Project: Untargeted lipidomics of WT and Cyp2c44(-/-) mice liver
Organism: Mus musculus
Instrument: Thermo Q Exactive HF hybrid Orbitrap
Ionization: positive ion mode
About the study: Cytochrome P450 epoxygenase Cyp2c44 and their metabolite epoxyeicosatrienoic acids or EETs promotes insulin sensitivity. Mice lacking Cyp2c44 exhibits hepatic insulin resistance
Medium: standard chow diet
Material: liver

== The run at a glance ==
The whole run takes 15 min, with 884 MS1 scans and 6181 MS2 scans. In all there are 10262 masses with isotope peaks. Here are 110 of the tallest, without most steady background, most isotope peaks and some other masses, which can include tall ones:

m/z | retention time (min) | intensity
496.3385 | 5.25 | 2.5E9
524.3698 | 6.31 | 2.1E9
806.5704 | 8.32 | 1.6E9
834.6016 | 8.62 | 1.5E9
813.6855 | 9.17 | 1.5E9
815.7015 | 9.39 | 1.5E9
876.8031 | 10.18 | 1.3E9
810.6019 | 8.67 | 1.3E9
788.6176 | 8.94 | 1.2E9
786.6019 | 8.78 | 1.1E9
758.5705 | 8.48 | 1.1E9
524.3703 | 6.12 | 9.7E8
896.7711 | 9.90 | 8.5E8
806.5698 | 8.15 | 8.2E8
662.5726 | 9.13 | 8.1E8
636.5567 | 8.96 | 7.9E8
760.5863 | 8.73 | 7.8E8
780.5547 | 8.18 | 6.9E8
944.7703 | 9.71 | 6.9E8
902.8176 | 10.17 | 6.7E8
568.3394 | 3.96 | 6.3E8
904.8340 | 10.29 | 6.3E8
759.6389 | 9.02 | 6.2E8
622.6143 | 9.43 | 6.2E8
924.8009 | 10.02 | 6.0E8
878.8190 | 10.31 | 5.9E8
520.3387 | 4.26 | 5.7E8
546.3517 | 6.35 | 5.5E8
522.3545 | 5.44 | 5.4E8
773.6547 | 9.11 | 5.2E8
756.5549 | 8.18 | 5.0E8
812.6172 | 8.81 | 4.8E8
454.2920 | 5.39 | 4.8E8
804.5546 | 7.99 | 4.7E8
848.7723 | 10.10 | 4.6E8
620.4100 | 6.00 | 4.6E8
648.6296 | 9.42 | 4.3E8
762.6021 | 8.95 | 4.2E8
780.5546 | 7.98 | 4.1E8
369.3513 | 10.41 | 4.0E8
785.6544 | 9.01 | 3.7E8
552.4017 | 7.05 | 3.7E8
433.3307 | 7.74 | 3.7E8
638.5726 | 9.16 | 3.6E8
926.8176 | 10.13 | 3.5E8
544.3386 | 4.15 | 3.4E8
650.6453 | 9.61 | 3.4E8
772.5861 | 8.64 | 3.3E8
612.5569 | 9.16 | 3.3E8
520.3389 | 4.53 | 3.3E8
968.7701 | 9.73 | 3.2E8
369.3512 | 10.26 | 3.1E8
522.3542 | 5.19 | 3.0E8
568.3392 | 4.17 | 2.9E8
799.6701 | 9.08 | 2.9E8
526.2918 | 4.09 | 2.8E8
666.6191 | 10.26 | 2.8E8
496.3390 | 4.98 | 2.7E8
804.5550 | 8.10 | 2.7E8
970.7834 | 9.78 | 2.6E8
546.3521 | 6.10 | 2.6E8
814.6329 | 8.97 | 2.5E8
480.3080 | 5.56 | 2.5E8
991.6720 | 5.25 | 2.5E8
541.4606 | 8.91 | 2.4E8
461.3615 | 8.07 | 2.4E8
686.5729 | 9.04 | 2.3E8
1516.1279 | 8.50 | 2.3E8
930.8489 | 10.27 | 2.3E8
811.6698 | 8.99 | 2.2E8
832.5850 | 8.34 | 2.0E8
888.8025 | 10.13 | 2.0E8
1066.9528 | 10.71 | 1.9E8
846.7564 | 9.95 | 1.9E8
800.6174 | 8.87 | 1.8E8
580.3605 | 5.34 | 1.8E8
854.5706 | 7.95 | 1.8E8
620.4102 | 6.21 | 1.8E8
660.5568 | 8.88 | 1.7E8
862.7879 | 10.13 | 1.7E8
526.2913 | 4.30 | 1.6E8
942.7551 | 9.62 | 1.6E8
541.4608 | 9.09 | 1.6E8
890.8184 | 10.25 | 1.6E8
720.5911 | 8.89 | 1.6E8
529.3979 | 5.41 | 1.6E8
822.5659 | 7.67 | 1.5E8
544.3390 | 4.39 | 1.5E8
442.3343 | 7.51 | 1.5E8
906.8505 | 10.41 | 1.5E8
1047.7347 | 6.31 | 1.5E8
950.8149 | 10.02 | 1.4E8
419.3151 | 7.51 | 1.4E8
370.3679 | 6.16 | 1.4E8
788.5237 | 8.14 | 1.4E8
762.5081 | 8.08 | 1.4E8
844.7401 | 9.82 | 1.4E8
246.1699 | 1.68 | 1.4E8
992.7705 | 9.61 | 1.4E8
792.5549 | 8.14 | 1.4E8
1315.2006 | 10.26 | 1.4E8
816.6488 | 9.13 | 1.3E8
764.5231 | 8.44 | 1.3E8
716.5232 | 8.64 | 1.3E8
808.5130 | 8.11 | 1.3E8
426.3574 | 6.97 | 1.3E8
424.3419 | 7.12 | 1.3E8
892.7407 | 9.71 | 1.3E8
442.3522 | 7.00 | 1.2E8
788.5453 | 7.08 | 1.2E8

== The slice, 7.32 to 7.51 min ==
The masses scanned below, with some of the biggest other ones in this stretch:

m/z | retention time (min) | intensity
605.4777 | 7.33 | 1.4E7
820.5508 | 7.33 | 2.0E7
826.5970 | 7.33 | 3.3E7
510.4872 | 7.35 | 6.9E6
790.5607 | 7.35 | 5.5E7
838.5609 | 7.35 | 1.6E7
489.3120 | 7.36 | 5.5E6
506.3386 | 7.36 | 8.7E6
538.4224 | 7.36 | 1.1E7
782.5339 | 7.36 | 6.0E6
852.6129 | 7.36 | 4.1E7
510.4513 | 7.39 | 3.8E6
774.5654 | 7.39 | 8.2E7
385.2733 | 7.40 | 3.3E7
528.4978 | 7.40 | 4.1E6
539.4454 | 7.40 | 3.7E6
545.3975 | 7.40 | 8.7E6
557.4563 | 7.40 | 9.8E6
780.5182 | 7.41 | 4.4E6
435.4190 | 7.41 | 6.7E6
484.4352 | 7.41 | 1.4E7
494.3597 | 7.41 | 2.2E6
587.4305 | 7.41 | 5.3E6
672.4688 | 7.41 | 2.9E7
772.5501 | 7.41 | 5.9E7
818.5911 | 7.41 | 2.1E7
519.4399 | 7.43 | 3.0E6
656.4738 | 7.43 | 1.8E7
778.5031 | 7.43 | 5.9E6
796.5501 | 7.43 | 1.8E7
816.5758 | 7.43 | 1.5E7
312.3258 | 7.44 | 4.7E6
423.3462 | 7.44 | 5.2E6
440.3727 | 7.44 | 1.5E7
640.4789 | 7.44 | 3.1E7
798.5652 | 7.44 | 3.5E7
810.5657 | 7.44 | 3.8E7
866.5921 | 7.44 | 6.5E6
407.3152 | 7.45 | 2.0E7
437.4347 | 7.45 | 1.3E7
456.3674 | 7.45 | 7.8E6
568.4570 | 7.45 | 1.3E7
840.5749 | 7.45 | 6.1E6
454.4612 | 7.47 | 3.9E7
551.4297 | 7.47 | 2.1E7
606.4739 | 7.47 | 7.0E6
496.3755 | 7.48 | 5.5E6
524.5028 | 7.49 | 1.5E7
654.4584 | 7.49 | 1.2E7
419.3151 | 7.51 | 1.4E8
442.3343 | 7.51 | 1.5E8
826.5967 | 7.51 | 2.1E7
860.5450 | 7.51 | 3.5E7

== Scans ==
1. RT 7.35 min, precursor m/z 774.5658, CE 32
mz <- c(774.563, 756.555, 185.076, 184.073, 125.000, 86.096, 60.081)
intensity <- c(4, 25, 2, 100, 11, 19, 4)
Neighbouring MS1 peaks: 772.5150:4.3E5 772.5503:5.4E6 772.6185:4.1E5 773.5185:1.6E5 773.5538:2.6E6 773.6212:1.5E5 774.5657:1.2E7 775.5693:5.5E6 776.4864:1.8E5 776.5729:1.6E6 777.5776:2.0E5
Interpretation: Ion C42H81NO9P+, likely [M+H]+ of C42H80NO9P; structure open. Estimated probability 0.86. Class: Glycerophospholipids.
Annotated peaks:
86.096 = C5H12N+
125.000 = C2H6O4P+
184.073 = C5H15NO4P+
756.555 = C42H79NO8P+ (loss of H2O)
774.563 = C42H81NO9P+ (precursor)

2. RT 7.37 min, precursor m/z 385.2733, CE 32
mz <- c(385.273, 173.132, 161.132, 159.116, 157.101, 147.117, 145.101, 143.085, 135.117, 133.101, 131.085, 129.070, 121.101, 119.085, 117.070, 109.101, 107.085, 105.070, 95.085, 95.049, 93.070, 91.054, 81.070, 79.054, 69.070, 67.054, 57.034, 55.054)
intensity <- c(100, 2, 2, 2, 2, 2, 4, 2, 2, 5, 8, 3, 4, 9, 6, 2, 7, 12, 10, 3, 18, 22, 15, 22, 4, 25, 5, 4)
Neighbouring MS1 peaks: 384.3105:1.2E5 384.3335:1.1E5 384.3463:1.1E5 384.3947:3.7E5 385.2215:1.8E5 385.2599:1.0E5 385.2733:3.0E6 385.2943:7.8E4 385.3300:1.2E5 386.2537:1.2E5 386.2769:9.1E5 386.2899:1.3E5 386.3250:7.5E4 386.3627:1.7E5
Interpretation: Composition C25H37O3+; not identified further. Estimated probability 0.99.
Annotated peaks:
55.054 = C4H7+
57.034 = C3H5O+
67.054 = C5H7+
69.070 = C5H9+
79.054 = C6H7+
81.070 = C6H9+
91.054 = C7H7+
93.070 = C7H9+
95.049 = C6H7O+
95.085 = C7H11+
105.070 = C8H9+
107.085 = C8H11+
109.101 = C8H13+
117.070 = C9H9+
119.085 = C9H11+
129.070 = C10H9+
131.085 = C10H11+
133.101 = C10H13+
135.117 = C10H15+
143.085 = C11H11+
145.101 = C11H13+
147.117 = C11H15+
157.101 = C12H13+
159.116 = C12H15+
161.132 = C12H17+
173.132 = C13H17+
385.273 = C25H37O3+ (precursor)

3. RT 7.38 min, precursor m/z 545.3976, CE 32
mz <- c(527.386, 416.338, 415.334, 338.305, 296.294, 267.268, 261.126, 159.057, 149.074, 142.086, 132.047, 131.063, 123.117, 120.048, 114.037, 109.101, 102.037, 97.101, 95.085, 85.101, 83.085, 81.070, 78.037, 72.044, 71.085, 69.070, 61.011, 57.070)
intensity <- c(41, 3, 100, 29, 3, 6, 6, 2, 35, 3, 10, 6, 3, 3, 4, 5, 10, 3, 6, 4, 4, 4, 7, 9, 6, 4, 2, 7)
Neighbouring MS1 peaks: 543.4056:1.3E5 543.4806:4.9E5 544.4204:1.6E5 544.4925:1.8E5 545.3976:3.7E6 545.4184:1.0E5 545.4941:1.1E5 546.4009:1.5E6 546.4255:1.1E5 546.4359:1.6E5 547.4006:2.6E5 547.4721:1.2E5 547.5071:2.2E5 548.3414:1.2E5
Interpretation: Ion C29H57N2O5S+, likely [M+H]+ of C29H56N2O5S; structure open. Estimated probability 0.96. Class: Fatty Acyls.
Candidates for C29H56N2O5S [M+H]+, with the chance of each:
21% CCCCCCCCCCCCCCCCCC(=O)SCCNC(=O)CCNC(=O)C(O)C(C)(C)CO (in silico)
79% something else
Annotated peaks:
57.070 = C4H9+
71.085 = C5H11+
72.044 = C3H6NO+
78.037 = C2H8NS+
81.070 = C6H9+
85.101 = C6H13+
95.085 = C7H11+
102.037 = C4H8NS+
109.101 = C8H13+
131.063 = C5H11N2S+
132.047 = C5H10NOS+
149.074 = C5H13N2OS+
267.268 = C18H35O+
338.305 = C21H40NO2+
415.334 = C23H47N2O2S+
527.386 = C29H55N2O4S+ (loss of H2O)

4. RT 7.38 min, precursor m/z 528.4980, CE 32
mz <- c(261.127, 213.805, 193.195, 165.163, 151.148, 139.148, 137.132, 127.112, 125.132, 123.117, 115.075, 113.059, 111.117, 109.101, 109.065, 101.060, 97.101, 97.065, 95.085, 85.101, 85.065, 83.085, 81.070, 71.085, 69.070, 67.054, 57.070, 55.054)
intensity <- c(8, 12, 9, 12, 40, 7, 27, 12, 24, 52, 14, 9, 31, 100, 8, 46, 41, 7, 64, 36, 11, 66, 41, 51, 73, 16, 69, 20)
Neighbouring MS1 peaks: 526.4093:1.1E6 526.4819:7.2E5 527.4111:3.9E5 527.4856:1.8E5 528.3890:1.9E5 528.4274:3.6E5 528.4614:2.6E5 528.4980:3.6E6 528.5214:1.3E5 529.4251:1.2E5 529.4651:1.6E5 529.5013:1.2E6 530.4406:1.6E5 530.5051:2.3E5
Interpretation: Tentative composition C32H66NO4+. Another ion of the same compound would help confirm this. Estimated probability 0.74.
Annotated peaks:
55.054 = C4H7+
57.070 = C4H9+
67.054 = C5H7+
69.070 = C5H9+
71.085 = C5H11+
81.070 = C6H9+
83.085 = C6H11+
85.065 = C5H9O+
85.101 = C6H13+
95.085 = C7H11+
97.065 = C6H9O+
97.101 = C7H13+
101.060 = C5H9O2+
109.065 = C7H9O+
109.101 = C8H13+
111.117 = C8H15+
113.059 = C6H9O2+
115.075 = C6H11O2+
125.132 = C9H17+
127.112 = C8H15O+
137.132 = C10H17+
139.148 = C10H19+
151.148 = C11H19+
165.163 = C12H21+
193.195 = C14H25+

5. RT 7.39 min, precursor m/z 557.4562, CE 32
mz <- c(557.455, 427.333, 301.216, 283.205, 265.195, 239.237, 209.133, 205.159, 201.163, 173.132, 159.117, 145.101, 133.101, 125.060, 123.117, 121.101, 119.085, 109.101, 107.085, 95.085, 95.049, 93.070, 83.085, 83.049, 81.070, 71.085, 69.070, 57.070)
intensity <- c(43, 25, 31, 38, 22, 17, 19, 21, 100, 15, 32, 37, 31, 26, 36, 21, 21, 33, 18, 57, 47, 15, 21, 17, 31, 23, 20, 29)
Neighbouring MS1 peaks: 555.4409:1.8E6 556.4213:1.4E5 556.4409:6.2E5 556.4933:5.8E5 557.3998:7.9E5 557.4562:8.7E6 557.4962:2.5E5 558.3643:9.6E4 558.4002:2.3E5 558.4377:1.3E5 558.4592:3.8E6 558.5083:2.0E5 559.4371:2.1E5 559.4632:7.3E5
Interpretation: Composition C36H61O4+; not identified further. Estimated probability 0.96.
Annotated peaks:
57.070 = C4H9+
69.070 = C5H9+
71.085 = C5H11+
81.070 = C6H9+
83.049 = C5H7O+
83.085 = C6H11+
93.070 = C7H9+
95.049 = C6H7O+
95.085 = C7H11+
107.085 = C8H11+
109.101 = C8H13+
119.085 = C9H11+
125.060 = C7H9O2+
133.101 = C10H13+
145.101 = C11H13+
159.117 = C12H15+
173.132 = C13H17+
201.163 = C15H21+
205.159 = C14H21O+
209.133 = C16H17+
239.237 = C16H31O+
265.195 = C20H25+
283.205 = C20H27O+
301.216 = C20H29O2+
557.455 = C36H61O4+ (precursor)

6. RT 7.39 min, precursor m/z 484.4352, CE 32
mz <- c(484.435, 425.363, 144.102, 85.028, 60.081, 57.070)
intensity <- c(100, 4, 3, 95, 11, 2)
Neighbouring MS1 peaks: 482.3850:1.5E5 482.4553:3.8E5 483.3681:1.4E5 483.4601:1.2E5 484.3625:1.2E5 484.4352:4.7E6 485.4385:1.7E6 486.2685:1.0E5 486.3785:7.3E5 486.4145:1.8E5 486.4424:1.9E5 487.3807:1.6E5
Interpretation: Lipid: CAR 22:0 (C29H57NO4, [M+H]+). The spectrum gives chain length, not branching or attachment site.
Annotated peaks:
60.081 = C3H10N+
85.028 = C4H5O2+
484.435 = C29H58NO4+ (precursor)

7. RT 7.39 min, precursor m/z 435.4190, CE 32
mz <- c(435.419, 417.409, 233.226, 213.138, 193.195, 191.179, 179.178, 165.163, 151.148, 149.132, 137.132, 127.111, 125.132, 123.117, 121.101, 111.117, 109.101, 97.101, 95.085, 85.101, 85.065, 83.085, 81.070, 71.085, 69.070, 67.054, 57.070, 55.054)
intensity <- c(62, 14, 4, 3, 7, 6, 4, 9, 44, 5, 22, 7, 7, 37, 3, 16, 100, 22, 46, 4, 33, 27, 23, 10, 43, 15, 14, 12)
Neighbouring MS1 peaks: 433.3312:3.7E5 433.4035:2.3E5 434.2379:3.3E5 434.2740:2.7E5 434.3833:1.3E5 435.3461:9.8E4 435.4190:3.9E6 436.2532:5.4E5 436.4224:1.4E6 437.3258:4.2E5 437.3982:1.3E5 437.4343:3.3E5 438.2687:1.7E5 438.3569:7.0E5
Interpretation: Composition C29H55O2+; not identified further. Estimated probability 0.96.
Annotated peaks:
55.054 = C4H7+
57.070 = C4H9+
67.054 = C5H7+
69.070 = C5H9+
71.085 = C5H11+
81.070 = C6H9+
83.085 = C6H11+
85.065 = C5H9O+
85.101 = C6H13+
95.085 = C7H11+
97.101 = C7H13+
109.101 = C8H13+
111.117 = C8H15+
125.132 = C9H17+
127.111 = C8H15O+
137.132 = C10H17+
149.132 = C11H17+
151.148 = C11H19+
165.163 = C12H21+
179.178 = C13H23+
191.179 = C14H23+
193.195 = C14H25+
417.409 = C29H53O+ (loss of H2O)
435.419 = C29H55O2+ (precursor)

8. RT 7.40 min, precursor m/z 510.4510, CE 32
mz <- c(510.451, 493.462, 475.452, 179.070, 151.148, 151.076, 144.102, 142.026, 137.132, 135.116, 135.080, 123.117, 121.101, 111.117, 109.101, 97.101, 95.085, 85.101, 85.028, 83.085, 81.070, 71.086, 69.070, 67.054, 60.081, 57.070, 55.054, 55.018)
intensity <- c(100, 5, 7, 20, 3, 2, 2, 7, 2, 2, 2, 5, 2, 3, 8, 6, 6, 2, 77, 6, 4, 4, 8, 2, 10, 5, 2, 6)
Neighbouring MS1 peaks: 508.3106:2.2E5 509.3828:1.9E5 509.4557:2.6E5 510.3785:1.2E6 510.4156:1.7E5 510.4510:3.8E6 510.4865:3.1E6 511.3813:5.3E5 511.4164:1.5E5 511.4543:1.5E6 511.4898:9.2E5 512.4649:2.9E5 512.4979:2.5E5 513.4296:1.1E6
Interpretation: Tentative composition C31H60NO4+. Estimated probability 0.89. Class: Fatty Acyls. The spectrum may be mixed.
Annotated peaks:
55.018 = C3H3O+
57.070 = C4H9+
60.081 = C3H10N+
69.070 = C5H9+
71.086 = C5H11+
81.070 = C6H9+
83.085 = C6H11+
85.028 = C4H5O2+
95.085 = C7H11+
97.101 = C7H13+
109.101 = C8H13+
111.117 = C8H15+
179.070 = C10H11O3+
510.451 = C31H60NO4+ (precursor)

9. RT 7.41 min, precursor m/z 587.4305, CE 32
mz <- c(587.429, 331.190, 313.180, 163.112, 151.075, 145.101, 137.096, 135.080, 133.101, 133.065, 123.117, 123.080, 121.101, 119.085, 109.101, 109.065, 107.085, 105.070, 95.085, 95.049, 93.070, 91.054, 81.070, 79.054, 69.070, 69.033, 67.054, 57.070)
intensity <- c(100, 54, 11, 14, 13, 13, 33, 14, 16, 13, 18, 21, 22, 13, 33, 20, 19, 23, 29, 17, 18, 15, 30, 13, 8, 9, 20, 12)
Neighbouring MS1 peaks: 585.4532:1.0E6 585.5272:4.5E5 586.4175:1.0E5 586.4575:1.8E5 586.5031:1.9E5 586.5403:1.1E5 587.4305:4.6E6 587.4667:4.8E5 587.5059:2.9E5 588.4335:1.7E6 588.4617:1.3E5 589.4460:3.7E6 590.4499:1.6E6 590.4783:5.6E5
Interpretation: Composition C36H59O6+; not identified further. Estimated probability 0.92.
Annotated peaks:
57.070 = C4H9+
67.054 = C5H7+
69.033 = C4H5O+
69.070 = C5H9+
79.054 = C6H7+
81.070 = C6H9+
91.054 = C7H7+
93.070 = C7H9+
95.049 = C6H7O+
95.085 = C7H11+
105.070 = C8H9+
107.085 = C8H11+
109.065 = C7H9O+
109.101 = C8H13+
119.085 = C9H11+
133.065 = C9H9O+
133.101 = C10H13+
135.080 = C9H11O+
137.096 = C9H13O+
145.101 = C11H13+
151.075 = C9H11O2+
163.112 = C11H15O+
313.180 = C20H25O3+
331.190 = C20H27O4+
587.429 = C36H59O6+ (precursor)

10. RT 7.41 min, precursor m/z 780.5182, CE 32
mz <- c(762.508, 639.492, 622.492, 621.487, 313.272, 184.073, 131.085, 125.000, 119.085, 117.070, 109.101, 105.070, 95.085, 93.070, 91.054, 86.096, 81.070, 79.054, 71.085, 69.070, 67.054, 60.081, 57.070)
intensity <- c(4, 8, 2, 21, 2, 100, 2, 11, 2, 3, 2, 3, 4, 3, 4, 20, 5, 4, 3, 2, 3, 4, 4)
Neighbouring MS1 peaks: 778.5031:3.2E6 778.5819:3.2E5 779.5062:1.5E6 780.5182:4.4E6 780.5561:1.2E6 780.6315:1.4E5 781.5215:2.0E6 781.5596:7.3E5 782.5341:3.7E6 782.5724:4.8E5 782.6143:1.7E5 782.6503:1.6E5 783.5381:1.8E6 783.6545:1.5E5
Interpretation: Composition C43H75NO9P+; not identified further. Estimated probability 0.95. Class: Glycerophospholipids.
Annotated peaks:
60.081 = C3H10N+
81.070 = C6H9+
86.096 = C5H12N+
91.054 = C7H7+
95.085 = C7H11+
125.000 = C2H6O4P+
184.073 = C5H15NO4P+

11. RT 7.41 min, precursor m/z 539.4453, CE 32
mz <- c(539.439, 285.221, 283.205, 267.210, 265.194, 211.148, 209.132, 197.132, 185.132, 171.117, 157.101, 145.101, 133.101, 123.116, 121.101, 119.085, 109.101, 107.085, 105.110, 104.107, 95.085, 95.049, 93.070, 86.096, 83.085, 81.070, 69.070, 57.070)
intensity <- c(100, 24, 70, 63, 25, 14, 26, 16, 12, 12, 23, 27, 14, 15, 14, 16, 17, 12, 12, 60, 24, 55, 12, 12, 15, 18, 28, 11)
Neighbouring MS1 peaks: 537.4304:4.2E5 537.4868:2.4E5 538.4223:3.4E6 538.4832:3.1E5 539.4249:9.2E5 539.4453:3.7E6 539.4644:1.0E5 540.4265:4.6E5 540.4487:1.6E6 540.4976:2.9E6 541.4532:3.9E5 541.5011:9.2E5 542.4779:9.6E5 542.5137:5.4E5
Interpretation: Low-mass fragments fit 171.117 C13H15+, 157.101 C12H13+, 145.101 C11H13+, 133.101 C10H13+, 119.085 C9H11+, 109.101 C8H13+, 107.085 C8H11+, 104.107 C5H14NO+, 95.085 C7H11+, 93.070 C7H9+, 86.096 C5H12N+, 83.085 C6H11+, 81.070 C6H9+, 69.070 C5H9+, 57.070 C4H9+. Tentative formulas, best first: C31H59N2O5+ 0.14.

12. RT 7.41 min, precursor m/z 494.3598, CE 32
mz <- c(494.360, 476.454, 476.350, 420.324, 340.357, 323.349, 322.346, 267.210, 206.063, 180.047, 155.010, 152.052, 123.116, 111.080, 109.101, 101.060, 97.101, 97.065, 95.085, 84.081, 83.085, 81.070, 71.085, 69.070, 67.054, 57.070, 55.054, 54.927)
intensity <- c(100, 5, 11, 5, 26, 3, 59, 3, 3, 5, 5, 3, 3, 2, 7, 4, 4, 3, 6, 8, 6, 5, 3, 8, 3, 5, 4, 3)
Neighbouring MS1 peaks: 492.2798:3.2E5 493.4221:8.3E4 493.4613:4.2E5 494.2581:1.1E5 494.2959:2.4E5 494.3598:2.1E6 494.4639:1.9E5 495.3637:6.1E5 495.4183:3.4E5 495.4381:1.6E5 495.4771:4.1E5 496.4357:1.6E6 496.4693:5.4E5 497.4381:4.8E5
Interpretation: Ion C25H53NO6P+, likely [M+H]+ of C25H52NO6P; structure open. Estimated probability 0.77. Class: Glycerophospholipids. This scan alone may not settle the call.
Annotated peaks:
55.054 = C4H7+
57.070 = C4H9+
67.054 = C5H7+
69.070 = C5H9+
71.085 = C5H11+
81.070 = C6H9+
83.085 = C6H11+
84.081 = C5H10N+
95.085 = C7H11+
97.065 = C6H9O+
97.101 = C7H13+
101.060 = C5H9O2+
109.101 = C8H13+
155.010 = C3H8O5P+
267.210 = C20H27+
322.346 = C22H44N+
340.357 = C22H46NO+
420.324 = C22H47NO4P+ (loss of C3H6O2)
476.350 = C25H51NO5P+ (loss of H2O)
494.360 = C25H53NO6P+ (precursor)

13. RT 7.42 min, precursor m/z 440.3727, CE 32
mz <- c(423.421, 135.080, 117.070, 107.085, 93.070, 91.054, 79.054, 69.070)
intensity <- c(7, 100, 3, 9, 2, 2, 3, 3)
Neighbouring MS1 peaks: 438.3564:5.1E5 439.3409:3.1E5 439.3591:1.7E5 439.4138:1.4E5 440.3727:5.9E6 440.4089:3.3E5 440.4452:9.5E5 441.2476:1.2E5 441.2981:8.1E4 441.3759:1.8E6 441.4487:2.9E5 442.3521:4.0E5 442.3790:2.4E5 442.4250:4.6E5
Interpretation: Tentative composition C26H50NO4+. Estimated probability 0.59.
Annotated peaks:
107.085 = C8H11+
135.080 = C9H11O+

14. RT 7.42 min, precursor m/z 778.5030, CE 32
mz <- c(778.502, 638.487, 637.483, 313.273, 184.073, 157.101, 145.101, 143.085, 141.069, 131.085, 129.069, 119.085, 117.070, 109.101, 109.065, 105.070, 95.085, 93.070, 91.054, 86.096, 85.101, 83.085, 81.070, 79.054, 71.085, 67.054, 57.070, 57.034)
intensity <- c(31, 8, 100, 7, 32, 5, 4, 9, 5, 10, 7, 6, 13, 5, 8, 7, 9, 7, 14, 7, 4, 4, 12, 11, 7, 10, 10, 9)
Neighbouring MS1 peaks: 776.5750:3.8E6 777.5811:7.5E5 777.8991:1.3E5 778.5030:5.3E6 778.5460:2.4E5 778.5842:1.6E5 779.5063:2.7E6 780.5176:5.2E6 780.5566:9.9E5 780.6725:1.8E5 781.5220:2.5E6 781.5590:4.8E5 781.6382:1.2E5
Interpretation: Composition C43H73NO9P+; not identified further. Estimated probability 0.92. Class: Glycerophospholipids.
Annotated peaks:
57.034 = C3H5O+
57.070 = C4H9+
67.054 = C5H7+
71.085 = C5H11+
79.054 = C6H7+
81.070 = C6H9+
83.085 = C6H11+
85.101 = C6H13+
86.096 = C5H12N+
91.054 = C7H7+
93.070 = C7H9+
95.085 = C7H11+
105.070 = C8H9+
109.065 = C7H9O+
109.101 = C8H13+
117.070 = C9H9+
119.085 = C9H11+
129.069 = C10H9+
131.085 = C10H11+
141.069 = C11H9+
143.085 = C11H11+
145.101 = C11H13+
157.101 = C12H13+
184.073 = C5H15NO4P+
313.273 = C19H37O3+
637.483 = C41H65O5+
778.502 = C43H73NO9P+ (precursor)

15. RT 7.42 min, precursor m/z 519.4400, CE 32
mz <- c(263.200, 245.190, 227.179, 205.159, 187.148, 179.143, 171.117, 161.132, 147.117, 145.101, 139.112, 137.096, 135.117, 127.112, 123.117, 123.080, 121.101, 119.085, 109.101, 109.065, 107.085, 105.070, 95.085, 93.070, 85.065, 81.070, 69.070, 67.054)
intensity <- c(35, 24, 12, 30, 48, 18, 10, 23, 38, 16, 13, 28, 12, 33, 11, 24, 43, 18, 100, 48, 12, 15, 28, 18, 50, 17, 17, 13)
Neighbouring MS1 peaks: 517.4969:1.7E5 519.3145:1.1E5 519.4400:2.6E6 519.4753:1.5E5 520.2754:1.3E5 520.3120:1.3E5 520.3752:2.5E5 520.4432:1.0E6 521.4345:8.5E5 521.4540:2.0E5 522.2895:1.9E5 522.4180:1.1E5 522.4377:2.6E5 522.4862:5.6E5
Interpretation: Tentative composition C33H59O4+. Estimated probability 0.53.
Annotated peaks:
67.054 = C5H7+
69.070 = C5H9+
81.070 = C6H9+
85.065 = C5H9O+
93.070 = C7H9+
95.085 = C7H11+
105.070 = C8H9+
107.085 = C8H11+
109.065 = C7H9O+
109.101 = C8H13+
119.085 = C9H11+
127.112 = C8H15O+
135.117 = C10H15+
137.096 = C9H13O+
139.112 = C9H15O+
145.101 = C11H13+
147.117 = C11H15+
161.132 = C12H17+
171.117 = C13H15+
179.143 = C12H19O+
187.148 = C14H19+
205.159 = C14H21O+
227.179 = C17H23+
245.190 = C17H25O+
263.200 = C17H27O2+

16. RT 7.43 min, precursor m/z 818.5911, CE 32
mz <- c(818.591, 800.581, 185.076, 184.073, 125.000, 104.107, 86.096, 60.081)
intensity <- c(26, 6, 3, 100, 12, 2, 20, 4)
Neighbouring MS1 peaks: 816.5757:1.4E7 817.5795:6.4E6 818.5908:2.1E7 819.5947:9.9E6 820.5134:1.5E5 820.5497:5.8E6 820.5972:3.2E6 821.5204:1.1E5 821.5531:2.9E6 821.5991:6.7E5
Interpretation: Tentatively the lipid PC 36:2;O2 (C44H84NO10P, [M+H]+). Estimated probability 0.68.
Annotated peaks:
60.081 = C3H10N+
86.096 = C5H12N+
125.000 = C2H6O4P+
184.073 = C5H15NO4P+
800.581 = C44H83NO9P+ (loss of H2O)
818.591 = C44H85NO10P+ (precursor)

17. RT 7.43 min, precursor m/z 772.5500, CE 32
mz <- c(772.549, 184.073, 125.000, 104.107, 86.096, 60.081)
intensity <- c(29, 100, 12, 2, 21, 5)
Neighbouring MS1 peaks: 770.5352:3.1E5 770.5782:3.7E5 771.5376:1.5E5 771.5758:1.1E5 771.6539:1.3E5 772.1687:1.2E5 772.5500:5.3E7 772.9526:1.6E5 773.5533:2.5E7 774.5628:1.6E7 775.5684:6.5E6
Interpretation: Probably PC 34:3;O, C42H78NO9P, as [M+H]+. Estimated probability 0.87.
Annotated peaks:
60.081 = C3H10N+
86.096 = C5H12N+
125.000 = C2H6O4P+
184.073 = C5H15NO4P+
772.549 = C42H79NO9P+ (precursor)

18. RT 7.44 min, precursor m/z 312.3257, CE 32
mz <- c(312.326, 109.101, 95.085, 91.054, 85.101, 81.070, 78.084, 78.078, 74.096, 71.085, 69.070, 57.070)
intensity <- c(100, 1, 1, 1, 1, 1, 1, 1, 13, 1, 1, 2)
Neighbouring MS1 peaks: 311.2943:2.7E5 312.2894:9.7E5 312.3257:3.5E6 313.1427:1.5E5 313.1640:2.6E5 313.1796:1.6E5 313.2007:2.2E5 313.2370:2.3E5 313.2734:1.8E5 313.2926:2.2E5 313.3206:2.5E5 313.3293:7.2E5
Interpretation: [M+H]+ of C20H41NO; a weak lead is N,N-diethylhexadecanamide, CCCCCCCCCCCCCCCC(=O)N(CC)CC or something close to it. Estimated probability 0.68. Class: Fatty Acyls.
Annotated peaks:
57.070 = C4H9+
69.070 = C5H9+
71.085 = C5H11+
74.096 = C4H12N+
81.070 = C6H9+
85.101 = C6H13+
95.085 = C7H11+
109.101 = C8H13+
312.326 = C20H42NO+ (precursor)

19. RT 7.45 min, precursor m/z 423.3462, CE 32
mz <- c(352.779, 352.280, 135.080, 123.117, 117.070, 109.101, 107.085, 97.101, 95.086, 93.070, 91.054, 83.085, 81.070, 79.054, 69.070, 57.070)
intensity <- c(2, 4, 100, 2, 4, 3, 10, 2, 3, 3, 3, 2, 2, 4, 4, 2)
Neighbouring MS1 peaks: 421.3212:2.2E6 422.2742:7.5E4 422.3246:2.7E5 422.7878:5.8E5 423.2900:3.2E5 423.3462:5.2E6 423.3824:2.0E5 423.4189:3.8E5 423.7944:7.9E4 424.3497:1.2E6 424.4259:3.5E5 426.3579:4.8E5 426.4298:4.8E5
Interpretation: Tentative composition C26H47O4+. Estimated probability 0.69.
Annotated peaks:
69.070 = C5H9+
107.085 = C8H11+
135.080 = C9H11O+

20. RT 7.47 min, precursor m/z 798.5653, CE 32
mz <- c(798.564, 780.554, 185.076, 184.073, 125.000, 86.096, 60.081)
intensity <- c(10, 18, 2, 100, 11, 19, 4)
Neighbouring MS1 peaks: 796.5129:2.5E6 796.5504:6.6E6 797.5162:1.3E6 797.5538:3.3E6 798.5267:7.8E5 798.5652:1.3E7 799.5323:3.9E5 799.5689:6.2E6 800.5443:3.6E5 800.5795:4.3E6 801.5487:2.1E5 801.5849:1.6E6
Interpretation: [M+H]+ of PC 36:4;O, C44H80NO9P. Estimated probability 0.93.
Annotated peaks:
60.081 = C3H10N+
86.096 = C5H12N+
125.000 = C2H6O4P+
184.073 = C5H15NO4P+
780.554 = C44H79NO8P+ (loss of H2O)
798.564 = C44H81NO9P+ (precursor)

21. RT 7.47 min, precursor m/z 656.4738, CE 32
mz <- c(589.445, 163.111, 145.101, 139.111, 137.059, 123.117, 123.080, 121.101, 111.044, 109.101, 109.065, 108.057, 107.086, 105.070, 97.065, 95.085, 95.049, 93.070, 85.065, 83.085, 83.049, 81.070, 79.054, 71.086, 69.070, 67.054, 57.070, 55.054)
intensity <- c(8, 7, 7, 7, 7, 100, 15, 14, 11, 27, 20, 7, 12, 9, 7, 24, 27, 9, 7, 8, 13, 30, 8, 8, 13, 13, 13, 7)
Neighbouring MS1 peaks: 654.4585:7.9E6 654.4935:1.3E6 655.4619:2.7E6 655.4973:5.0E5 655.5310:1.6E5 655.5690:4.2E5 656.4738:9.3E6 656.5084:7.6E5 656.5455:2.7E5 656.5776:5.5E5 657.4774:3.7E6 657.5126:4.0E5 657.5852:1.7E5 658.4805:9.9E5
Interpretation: Ion C36H66NO9+, likely [M+NH4]+ of C36H62O9; structure open. Estimated probability 0.71.
Annotated peaks:
55.054 = C4H7+
57.070 = C4H9+
67.054 = C5H7+
69.070 = C5H9+
71.086 = C5H11+
79.054 = C6H7+
81.070 = C6H9+
83.049 = C5H7O+
83.085 = C6H11+
85.065 = C5H9O+
93.070 = C7H9+
95.049 = C6H7O+
95.085 = C7H11+
97.065 = C6H9O+
105.070 = C8H9+
107.086 = C8H11+
109.065 = C7H9O+
109.101 = C8H13+
111.044 = C6H7O2+
137.059 = C8H9O2+
139.111 = C9H15O+
145.101 = C11H13+
163.111 = C11H15O+

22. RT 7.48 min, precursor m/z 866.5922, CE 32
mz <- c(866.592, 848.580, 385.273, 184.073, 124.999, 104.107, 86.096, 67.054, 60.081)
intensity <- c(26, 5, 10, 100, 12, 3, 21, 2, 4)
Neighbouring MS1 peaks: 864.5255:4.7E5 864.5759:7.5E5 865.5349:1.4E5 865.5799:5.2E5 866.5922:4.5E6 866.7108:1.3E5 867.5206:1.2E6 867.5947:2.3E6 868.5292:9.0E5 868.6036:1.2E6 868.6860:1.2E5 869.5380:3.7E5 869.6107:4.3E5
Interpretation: Tentatively the lipid PC 40:6;O2 (C48H84NO10P, [M+H]+). Estimated probability 0.69.
Annotated peaks:
60.081 = C3H10N+
86.096 = C5H12N+
124.999 = C2H6O4P+
184.073 = C5H15NO4P+
848.580 = C48H83NO9P+ (loss of H2O)
866.592 = C48H85NO10P+ (precursor)

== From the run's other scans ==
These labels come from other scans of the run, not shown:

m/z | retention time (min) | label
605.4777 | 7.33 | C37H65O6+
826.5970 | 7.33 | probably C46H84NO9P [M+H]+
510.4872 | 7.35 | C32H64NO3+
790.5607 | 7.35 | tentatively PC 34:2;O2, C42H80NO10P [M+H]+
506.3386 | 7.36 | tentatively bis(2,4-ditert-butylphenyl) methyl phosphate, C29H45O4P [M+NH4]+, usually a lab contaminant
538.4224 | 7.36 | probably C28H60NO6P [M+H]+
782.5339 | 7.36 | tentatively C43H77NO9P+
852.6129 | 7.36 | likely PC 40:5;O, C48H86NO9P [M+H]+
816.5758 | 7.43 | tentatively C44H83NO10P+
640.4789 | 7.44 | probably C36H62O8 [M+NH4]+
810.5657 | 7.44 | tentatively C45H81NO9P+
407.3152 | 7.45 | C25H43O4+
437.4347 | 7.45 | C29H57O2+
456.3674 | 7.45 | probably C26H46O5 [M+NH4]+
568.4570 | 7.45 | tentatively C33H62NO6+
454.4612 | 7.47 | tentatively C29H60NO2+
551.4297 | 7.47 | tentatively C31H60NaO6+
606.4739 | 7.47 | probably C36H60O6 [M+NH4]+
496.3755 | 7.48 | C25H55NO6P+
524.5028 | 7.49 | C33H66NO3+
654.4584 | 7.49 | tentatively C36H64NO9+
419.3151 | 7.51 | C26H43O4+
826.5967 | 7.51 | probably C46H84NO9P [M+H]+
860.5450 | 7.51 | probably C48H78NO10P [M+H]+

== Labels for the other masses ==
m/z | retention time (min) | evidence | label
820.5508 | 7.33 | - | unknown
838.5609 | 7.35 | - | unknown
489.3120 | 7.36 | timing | probably [M+H]+ of the molecule that gives 506.3386 (tentatively bis(2,4-ditert-butylphenyl) methyl phosphate), usually a lab contaminant
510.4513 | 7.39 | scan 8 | tentatively C31H60NO4+ (the spectrum may be mixed)
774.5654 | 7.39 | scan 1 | probably C42H80NO9P [M+H]+
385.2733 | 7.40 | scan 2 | C25H37O3+
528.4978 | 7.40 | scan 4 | tentatively C32H66NO4+
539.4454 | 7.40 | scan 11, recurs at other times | unknown (perhaps background, or a peak's tail)
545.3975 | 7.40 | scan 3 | probably C29H56N2O5S [M+H]+
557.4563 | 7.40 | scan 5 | C36H61O4+
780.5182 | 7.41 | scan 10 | C43H75NO9P+
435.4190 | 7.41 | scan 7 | C29H55O2+
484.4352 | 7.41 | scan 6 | CAR 22:0, C29H57NO4 [M+H]+
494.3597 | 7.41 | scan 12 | probably C25H52NO6P [M+H]+
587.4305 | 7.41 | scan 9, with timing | probably [M+H-2H2O]+ of the molecule that gives 640.4789 (C36H62O8)
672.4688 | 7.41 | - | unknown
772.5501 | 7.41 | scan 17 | likely PC 34:3;O, C42H78NO9P [M+H]+
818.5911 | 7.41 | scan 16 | tentatively PC 36:2;O2, C44H84NO10P [M+H]+
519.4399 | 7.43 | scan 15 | tentatively C33H59O4+
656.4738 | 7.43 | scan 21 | probably C36H62O9 [M+NH4]+
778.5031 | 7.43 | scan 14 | C43H73NO9P+
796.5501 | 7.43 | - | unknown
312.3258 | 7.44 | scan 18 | tentatively N,N-diethylhexadecanamide or an isomer, C20H41NO [M+H]+, usually a lab contaminant
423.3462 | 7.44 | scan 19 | tentatively C26H47O4+
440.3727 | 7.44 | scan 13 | tentatively C26H50NO4+
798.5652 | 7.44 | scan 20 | PC 36:4;O, C44H80NO9P [M+H]+
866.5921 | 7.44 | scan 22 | tentatively PC 40:6;O2, C48H84NO10P [M+H]+
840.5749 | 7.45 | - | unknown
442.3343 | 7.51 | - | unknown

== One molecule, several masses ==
- At 7.36 min, 2 masses probably come from one molecule, tentatively bis(2,4-ditert-butylphenyl) methyl phosphate (C29H45O4P), usually a lab contaminant: 506.3386 [M+NH4]+ and 489.3120 [M+H]+.
- At 7.44 min, 2 masses probably come from one molecule, C36H62O8: 640.4789 [M+NH4]+ and 587.4305 [M+H-2H2O]+.